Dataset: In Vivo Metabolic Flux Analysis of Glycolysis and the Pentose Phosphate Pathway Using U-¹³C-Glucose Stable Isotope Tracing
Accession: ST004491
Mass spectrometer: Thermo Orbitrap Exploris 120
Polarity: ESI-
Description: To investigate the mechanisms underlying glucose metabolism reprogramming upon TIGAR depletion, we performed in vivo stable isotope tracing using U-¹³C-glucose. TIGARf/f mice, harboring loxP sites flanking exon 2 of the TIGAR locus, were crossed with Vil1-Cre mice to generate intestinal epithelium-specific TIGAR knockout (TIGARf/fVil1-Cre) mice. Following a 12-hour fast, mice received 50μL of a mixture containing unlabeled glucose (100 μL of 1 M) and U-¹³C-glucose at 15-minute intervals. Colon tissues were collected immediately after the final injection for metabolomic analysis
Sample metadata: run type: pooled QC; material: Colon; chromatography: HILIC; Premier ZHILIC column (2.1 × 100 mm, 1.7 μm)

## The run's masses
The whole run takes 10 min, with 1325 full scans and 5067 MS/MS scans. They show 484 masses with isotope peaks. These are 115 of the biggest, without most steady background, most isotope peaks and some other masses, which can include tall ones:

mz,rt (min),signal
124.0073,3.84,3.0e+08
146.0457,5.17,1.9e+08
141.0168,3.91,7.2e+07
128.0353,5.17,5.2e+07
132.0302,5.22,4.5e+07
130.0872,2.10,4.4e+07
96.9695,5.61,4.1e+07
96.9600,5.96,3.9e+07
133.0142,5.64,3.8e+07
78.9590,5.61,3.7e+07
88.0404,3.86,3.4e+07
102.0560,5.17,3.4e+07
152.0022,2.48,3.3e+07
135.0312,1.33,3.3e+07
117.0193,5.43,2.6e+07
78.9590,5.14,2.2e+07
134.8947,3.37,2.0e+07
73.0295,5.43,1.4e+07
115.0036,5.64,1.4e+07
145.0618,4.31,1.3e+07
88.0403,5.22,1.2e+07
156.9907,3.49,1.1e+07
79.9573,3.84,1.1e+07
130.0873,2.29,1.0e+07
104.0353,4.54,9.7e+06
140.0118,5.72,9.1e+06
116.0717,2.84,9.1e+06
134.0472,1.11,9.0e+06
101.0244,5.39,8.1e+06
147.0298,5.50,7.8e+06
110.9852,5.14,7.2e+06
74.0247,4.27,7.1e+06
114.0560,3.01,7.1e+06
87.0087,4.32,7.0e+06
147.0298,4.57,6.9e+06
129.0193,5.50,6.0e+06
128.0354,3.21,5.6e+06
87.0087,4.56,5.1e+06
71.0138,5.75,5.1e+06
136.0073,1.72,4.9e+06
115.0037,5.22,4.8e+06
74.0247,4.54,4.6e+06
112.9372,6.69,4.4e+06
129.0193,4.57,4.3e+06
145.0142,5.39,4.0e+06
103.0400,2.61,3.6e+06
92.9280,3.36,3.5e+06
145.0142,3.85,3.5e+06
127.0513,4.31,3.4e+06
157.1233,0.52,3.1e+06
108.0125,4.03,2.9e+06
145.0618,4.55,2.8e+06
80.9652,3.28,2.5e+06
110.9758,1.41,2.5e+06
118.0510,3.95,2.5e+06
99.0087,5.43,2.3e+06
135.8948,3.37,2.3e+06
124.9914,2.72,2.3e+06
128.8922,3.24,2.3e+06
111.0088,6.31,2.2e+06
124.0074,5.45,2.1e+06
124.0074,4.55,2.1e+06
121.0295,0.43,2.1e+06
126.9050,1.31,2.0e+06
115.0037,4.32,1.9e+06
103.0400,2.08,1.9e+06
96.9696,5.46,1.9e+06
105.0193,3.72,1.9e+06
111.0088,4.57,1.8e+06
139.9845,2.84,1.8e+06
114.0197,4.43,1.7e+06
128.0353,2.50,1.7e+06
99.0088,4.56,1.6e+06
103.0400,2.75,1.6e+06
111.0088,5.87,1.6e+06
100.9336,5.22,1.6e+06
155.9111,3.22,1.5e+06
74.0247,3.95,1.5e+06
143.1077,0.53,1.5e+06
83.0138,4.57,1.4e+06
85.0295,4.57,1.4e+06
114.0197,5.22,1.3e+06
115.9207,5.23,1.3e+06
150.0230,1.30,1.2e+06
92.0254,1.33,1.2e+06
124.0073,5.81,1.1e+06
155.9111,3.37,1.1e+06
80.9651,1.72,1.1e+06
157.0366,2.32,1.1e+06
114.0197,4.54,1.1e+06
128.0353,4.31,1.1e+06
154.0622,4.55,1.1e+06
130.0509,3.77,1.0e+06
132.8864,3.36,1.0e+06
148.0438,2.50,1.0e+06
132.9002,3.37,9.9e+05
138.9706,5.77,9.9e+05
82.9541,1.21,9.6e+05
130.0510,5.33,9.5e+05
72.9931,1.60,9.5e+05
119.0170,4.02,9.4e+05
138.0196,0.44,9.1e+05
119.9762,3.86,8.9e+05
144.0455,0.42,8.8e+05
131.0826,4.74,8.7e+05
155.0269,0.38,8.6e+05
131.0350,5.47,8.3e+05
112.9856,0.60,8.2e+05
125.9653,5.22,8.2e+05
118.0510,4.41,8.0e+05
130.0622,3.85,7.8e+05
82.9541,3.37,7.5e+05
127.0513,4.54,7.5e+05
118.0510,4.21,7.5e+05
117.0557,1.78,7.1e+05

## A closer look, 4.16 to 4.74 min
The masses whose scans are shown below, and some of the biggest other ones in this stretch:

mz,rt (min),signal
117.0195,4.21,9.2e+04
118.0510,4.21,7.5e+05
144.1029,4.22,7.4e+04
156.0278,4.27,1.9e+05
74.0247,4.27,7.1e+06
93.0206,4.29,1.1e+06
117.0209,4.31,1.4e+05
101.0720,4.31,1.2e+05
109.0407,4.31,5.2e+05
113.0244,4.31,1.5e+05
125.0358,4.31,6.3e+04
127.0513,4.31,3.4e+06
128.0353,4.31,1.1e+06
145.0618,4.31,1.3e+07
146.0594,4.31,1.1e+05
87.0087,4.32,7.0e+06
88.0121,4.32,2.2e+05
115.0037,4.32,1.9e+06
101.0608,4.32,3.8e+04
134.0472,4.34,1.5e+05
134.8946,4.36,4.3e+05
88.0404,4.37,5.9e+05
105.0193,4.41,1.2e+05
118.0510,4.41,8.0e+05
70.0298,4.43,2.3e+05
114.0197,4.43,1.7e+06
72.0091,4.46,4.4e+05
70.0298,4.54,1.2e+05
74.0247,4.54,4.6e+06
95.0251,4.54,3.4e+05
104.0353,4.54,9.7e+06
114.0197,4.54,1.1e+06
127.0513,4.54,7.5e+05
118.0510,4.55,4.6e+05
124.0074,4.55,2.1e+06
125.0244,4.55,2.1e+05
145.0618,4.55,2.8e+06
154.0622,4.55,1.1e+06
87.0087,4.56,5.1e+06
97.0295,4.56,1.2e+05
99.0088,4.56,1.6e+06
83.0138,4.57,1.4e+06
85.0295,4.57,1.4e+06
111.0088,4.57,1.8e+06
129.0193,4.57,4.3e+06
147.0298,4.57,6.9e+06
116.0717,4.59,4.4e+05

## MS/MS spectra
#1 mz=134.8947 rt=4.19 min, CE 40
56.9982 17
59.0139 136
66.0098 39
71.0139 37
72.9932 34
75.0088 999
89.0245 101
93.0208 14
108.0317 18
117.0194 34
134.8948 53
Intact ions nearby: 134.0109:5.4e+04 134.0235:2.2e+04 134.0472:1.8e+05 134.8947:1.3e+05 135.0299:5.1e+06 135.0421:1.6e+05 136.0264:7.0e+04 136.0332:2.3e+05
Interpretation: Unknown. The spectrum may be mixed.

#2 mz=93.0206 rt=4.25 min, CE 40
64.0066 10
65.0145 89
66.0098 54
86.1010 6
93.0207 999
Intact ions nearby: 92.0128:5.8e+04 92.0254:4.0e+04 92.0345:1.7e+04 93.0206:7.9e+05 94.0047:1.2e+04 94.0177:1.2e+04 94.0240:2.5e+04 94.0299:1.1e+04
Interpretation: Ion C3HN4-, likely [M-H]- of C3H2N4; structure open.

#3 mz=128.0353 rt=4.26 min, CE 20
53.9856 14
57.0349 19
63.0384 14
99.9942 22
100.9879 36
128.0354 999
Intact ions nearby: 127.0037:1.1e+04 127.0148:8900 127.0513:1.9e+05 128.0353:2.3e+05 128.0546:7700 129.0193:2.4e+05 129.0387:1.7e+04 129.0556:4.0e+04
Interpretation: Tentative composition C5H6NO3-.

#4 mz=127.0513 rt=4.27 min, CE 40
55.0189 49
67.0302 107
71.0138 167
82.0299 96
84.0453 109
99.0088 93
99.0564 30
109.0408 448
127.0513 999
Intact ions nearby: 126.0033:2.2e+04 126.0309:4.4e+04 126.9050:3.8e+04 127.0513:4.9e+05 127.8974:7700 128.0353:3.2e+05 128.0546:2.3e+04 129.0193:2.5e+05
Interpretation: Ion formula C5H7N2O2-; adduct and structure open.
Fragment ions:
- 127.0513: C5H7N2O2- precursor
- 109.0408: C5H5N2O- (H2O lost)
- 99.0564: C4H7N2O- (CO lost)
- 84.0453: C4H6NO- (HNCO lost)
- 82.0299: C4H4NO- (CH3NO lost)
- 71.0138: C3H3O2- (C2H4N2 lost)
- 67.0302: C3H3N2- (C2H4O2 lost)
- 55.0189: C3H3O- (C2H4N2O lost)

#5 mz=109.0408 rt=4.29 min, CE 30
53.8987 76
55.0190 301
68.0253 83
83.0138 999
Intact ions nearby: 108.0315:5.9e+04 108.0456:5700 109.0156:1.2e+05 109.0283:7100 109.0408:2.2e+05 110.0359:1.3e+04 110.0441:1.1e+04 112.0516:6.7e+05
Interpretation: Comes out with scan 4, which has this ion among its fragments, so it may be a piece formed before the scan. Without that clue: Ion formula C5H5N2O-; adduct and structure open. Another ion of the same compound would help confirm this. Much of the strong signal is not assigned to this ion.

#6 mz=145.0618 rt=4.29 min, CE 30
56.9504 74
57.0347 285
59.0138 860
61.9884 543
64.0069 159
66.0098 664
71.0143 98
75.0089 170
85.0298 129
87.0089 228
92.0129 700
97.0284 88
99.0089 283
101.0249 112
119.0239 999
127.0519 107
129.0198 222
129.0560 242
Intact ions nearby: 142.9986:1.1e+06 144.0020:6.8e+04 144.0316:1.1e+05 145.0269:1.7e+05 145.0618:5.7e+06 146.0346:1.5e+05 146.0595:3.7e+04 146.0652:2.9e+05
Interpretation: Ion formula C5H9N2O3-; adduct and structure open.
Fragment ions:
- 127.0519: C5H7N2O2- (H2O lost)
- 101.0249: C4H5O3- (CH4N2 lost)
- 99.0089: C4H3O3- (CH6N2 lost)
- 87.0089: C3H3O3- (C2H6N2 lost)
- 85.0298: C4H5O2- (CH4N2O lost)
- 75.0089: C2H3O3- (C3H6N2 lost)
- 71.0143: C3H3O2- (C2H6N2O lost)
- 64.0069: C3N2-•
- 59.0138: C2H3O2- (C3H6N2O lost)
- 57.0347: C3H5O- (C2H4N2O2 lost)

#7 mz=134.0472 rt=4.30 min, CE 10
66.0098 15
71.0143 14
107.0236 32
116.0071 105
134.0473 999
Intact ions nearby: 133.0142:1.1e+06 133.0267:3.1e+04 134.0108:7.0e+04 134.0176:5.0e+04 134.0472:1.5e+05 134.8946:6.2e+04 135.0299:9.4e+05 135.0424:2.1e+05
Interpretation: Ion formula C5H4N5-; adduct and structure open. The spectrum may be mixed.

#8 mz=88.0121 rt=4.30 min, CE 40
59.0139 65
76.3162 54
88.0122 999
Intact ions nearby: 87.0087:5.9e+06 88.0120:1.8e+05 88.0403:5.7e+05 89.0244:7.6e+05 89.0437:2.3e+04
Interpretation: Ion C3H3O3-, likely [M-H]- of C3H4O3; structure open. What was isolated is the M+1 isotope of that ion. The spectrum may be mixed.

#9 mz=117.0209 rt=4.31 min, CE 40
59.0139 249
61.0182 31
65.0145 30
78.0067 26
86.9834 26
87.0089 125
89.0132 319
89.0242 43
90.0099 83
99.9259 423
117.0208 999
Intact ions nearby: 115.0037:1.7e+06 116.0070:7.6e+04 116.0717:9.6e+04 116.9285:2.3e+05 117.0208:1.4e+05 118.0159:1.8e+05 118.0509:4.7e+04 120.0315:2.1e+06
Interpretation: Reads as inorganic or metal-containing ion. A better scan would help confirm this. The spectrum may be mixed.

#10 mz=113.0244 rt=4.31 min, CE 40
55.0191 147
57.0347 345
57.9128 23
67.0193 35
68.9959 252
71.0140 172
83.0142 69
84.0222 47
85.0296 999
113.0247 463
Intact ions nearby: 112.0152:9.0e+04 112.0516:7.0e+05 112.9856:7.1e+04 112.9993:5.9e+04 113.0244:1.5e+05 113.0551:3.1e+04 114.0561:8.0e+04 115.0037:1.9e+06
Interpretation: Ion C5H5O3-, likely [M-H]- of C5H6O3; structure open. A better scan would help confirm this. The spectrum may be mixed.
Fragment ions:
- 113.0247: C5H5O3- precursor
- 85.0296: C4H5O2- (CO lost)
- 83.0142: C4H3O2- (CH2O lost)
- 71.0140: C3H3O2- (C2H2O lost)
- 57.0347: C3H5O- (C2O2 lost)
- 55.0191: C3H3O- (C2H2O2 lost)
Candidates for C5H6O3 [M-H]-, with the chance of each:
- CC1=C(O)C(=O)CO1 33%
- 2-hydroxypent-2-enedial, O=CCC=C(O)C=O 11%
- 2-hydroxy-5-methylfuran-3-one, CC1=CC(=O)C(O)O1 4%
- something else 52%

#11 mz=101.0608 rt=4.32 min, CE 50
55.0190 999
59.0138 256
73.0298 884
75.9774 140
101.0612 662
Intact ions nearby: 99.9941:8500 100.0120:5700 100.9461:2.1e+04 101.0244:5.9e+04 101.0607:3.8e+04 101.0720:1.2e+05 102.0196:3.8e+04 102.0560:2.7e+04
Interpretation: Tentatively Ethyl propionate, CCOC(=O)CC (C5H10O2, [M-H]-). The spectrum may be mixed.
Fragment ions:
- 101.0612: C5H9O2- precursor
- 73.0298: C3H5O2- (C2H4 lost)
- 59.0138: C2H3O2- (C3H6 lost)
- 55.0190: C3H3O- (C2H6O lost)
Candidates for C5H10O2 [M-H]-, with the chance of each:
- Ethyl propionate, CCOC(=O)CC 63%
- 2-methylbutanoate, CCC(C)C(=O)O 4%
- something else 33%

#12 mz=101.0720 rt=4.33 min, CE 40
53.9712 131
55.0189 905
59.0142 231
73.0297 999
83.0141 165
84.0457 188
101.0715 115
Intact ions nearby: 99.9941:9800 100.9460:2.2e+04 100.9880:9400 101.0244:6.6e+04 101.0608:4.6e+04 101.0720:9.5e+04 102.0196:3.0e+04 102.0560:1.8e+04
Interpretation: Tentative composition C4H9N2O-. The spectrum may be mixed.

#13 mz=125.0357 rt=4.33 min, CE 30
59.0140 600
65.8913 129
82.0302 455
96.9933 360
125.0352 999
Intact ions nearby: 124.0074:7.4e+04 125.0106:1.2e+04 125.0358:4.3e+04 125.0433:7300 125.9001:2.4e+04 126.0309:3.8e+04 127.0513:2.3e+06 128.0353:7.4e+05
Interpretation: Ion C5H5N2O2-, likely [M-H]- of C5H6N2O2; structure open.
Fragment ions:
- 125.0352: C5H5N2O2- precursor
- 82.0302: C4H4NO- (HNCO lost)
- 59.0140: C2H3O2- (C3H2N2 lost)
Candidates for C5H6N2O2 [M-H]-, with the chance of each:
- Thymine, Cc1cnc(O)nc1O 32%
- 6-methyl-1H-pyrimidine-2,4-dione, Cc1cc(=O)[nH]c(=O)[nH]1 11%
- 1,5-dihydro-1,3-diazepine-2,4-dione, O=C1CC=CNC(=O)N1 6%
- 4-ethenyl-5-hydroxy-1,3-dihydroimidazol-2-one, C=Cc1[nH]c(=O)[nH]c1O 4%
- something else 47%

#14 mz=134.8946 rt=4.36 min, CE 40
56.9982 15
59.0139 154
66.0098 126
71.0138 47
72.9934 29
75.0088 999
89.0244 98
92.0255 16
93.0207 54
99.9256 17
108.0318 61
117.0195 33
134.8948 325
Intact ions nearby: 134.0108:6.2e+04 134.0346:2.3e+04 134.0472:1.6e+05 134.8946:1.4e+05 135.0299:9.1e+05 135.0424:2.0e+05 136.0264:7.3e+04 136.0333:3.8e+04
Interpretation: No confident match or formula. The spectrum may be mixed.

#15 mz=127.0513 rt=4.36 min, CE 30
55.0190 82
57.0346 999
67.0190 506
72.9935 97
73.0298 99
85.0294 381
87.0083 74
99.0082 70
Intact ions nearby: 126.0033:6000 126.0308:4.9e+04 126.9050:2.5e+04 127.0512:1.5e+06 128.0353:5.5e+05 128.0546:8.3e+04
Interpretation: Appears at about the same time as scan 6, whose fragments include this mass, so it may be a piece broken off in the ion source. From this scan alone: Ion C5H7N2O2-, likely [M-H]- of C5H8N2O2; structure open.
Fragment ions:
- 85.0294: C4H5O2- (CH2N2 lost)
- 73.0298: C3H5O2- (C2H2N2 lost)
- 67.0190: C4H3O- (CH4N2O lost)
- 57.0346: C3H5O- (C2H2N2O lost)
- 55.0190: C3H3O- (C2H4N2O lost)

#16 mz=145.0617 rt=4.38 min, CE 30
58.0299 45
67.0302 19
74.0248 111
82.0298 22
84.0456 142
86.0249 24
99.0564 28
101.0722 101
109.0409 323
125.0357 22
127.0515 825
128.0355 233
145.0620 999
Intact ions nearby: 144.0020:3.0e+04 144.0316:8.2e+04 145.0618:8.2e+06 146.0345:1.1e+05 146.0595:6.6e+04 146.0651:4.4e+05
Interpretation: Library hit: Glutamine; C5H10N2O3; [M-H]-; NC(=O)CCC(N)C(=O)O. Could also be Ala-gly (CC(N)C(=O)NCC(=O)O).
Fragment ions:
- 145.0620: C5H9N2O3- precursor
- 128.0355: C5H6NO3- (NH3 lost)
- 127.0515: C5H7N2O2- (H2O lost)
- 109.0409: C5H5N2O- (2 H2O lost)
- 101.0722: C4H9N2O- (CO2 lost)
- 84.0456: C4H6NO- (CH3NO2 lost)
- 74.0248: C2H4NO2- (C3H5NO lost)

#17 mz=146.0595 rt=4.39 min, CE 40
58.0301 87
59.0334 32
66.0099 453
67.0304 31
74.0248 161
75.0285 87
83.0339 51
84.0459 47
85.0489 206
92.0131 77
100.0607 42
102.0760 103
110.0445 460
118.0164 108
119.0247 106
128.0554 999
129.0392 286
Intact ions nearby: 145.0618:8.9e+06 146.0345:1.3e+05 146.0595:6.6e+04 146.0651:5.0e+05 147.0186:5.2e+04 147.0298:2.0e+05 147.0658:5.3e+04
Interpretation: Small ions: 58.0301 C2H4NO-. The spectrum may be mixed.

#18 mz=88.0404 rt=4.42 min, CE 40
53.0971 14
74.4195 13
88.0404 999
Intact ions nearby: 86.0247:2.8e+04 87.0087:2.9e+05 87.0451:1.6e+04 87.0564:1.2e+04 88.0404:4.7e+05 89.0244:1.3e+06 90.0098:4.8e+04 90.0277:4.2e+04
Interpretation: Ion formula C3H6NO2-; adduct and structure open. A better scan would help confirm this.

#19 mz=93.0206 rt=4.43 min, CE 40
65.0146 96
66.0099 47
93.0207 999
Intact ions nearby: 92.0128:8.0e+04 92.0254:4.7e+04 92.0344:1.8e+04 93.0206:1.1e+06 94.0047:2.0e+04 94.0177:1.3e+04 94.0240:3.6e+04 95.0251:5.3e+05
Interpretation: Ion C3HN4-, likely [M-H]- of C3H2N4; structure open.

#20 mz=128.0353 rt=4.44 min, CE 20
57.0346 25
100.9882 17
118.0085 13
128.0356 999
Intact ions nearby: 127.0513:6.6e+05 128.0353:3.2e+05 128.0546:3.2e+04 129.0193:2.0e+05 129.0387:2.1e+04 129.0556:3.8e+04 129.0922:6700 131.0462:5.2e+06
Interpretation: Appears at about the same time as scan 16, whose fragments include this mass, so it may be a piece formed before the scan. Without that clue: Ion formula C5H6NO3-; adduct and structure open.

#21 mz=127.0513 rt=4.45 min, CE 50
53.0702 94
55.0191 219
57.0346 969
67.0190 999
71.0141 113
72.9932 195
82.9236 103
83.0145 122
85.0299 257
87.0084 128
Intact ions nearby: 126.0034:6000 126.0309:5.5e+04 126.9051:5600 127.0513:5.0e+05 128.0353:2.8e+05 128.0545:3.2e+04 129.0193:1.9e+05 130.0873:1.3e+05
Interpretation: Comes out with scan 16, and the two masses fit one molecule, C5H10N2O3, as [M-H]- there and [M-H-H2O]- here. The ion is then C5H7N2O2-.
Fragment ions:
- 85.0299: C4H5O2- (CH2N2 lost)
- 83.0145: C4H3O2- (CH4N2 lost)
- 71.0141: C3H3O2- (C2H4N2 lost)
- 67.0190: C4H3O- (CH4N2O lost)
- 57.0346: C3H5O- (C2H2N2O lost)
- 55.0191: C3H3O- (C2H4N2O lost)

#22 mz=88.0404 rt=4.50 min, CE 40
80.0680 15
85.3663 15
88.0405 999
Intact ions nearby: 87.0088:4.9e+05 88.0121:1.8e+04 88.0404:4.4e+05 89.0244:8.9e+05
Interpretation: Tentative composition C3H6NO2-. May be an in-source fragment.

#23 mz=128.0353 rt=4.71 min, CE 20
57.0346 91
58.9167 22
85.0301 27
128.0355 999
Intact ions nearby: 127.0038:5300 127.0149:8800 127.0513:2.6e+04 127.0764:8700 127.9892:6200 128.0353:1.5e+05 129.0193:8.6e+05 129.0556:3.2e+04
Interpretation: This mass peaks at the same time as that of scan 16, which has this ion among its fragments, so it may be a piece broken off in the ion source. Without that clue: Ion formula C5H6NO3-; adduct and structure open.
Fragment ions:
- 128.0355: C5H6NO3- precursor
- 85.0301: C4H5O2- (HNCO lost)
- 57.0346: C3H5O- (C2HNO2 lost)

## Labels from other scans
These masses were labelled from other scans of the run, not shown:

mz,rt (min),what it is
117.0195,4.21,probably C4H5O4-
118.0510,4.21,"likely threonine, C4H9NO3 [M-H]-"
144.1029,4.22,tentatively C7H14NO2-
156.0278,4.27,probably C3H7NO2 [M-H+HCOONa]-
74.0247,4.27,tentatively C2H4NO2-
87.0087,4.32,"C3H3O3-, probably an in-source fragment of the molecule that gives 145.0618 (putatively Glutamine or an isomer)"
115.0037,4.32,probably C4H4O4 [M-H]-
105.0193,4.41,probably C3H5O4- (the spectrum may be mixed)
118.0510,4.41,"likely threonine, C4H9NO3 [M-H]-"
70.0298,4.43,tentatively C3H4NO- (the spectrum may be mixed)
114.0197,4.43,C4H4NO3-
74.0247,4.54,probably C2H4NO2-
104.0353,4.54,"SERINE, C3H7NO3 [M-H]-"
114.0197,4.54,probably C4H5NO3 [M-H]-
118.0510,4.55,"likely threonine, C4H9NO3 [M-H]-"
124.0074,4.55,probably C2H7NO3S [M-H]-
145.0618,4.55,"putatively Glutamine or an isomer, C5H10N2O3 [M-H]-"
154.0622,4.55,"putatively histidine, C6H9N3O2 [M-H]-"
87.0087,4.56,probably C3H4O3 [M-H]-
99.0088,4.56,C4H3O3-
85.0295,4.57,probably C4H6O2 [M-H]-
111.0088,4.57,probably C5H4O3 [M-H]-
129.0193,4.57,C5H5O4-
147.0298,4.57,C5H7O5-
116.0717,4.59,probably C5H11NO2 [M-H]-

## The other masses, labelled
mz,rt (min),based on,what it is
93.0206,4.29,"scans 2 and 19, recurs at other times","probably C3H2N4 [M-H]- (perhaps background, or a peak's tail)"
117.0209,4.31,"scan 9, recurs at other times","probably an inorganic or metal-containing ion (perhaps background, or a peak's tail)"
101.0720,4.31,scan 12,tentatively C4H9N2O- (the spectrum may be mixed)
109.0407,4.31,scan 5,probably C5H5N2O- (the spectrum may be mixed)
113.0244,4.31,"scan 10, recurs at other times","probably C5H6O3 [M-H]- (the spectrum may be mixed) (perhaps background, or a peak's tail)"
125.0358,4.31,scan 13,probably C5H6N2O2 [M-H]-
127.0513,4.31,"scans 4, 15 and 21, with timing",probably [M-H-H2O]- of the molecule that gives 145.0618 (putatively Glutamine or an isomer)
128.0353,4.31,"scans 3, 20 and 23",tentatively C5H6NO3-
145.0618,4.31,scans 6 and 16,"putatively Glutamine or an isomer, C5H10N2O3 [M-H]-"
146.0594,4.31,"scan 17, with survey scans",probably an isotope peak of 145.0618
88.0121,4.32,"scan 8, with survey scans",probably an isotope peak of 87.0087
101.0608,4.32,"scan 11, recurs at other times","tentatively Ethyl propionate, C5H10O2 [M-H]- (the spectrum may be mixed) (perhaps background, or a peak's tail)"
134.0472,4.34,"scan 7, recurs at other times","probably C5H4N5- (the spectrum may be mixed) (perhaps background, or a peak's tail)"
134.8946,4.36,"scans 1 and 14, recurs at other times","no label (perhaps background, or a peak's tail)"
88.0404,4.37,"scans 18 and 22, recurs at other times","probably C3H6NO2- (perhaps background, or a peak's tail)"
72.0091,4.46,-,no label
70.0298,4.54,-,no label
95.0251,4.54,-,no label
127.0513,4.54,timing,probably [M-H-H2O]- of the molecule that gives 145.0618 (putatively Glutamine or an isomer)
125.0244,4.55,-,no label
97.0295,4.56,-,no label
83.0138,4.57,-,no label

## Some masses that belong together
- At 4.31 min, 3 masses probably come from one molecule, putatively Glutamine or an isomer (C5H10N2O3): 145.0618 [M-H]-, 127.0513 [M-H-H2O]- and 87.0087 fragment.
- At 4.55 min, 2 masses probably come from one molecule, putatively Glutamine or an isomer (C5H10N2O3): 145.0618 [M-H]- and 127.0513 [M-H-H2O]-.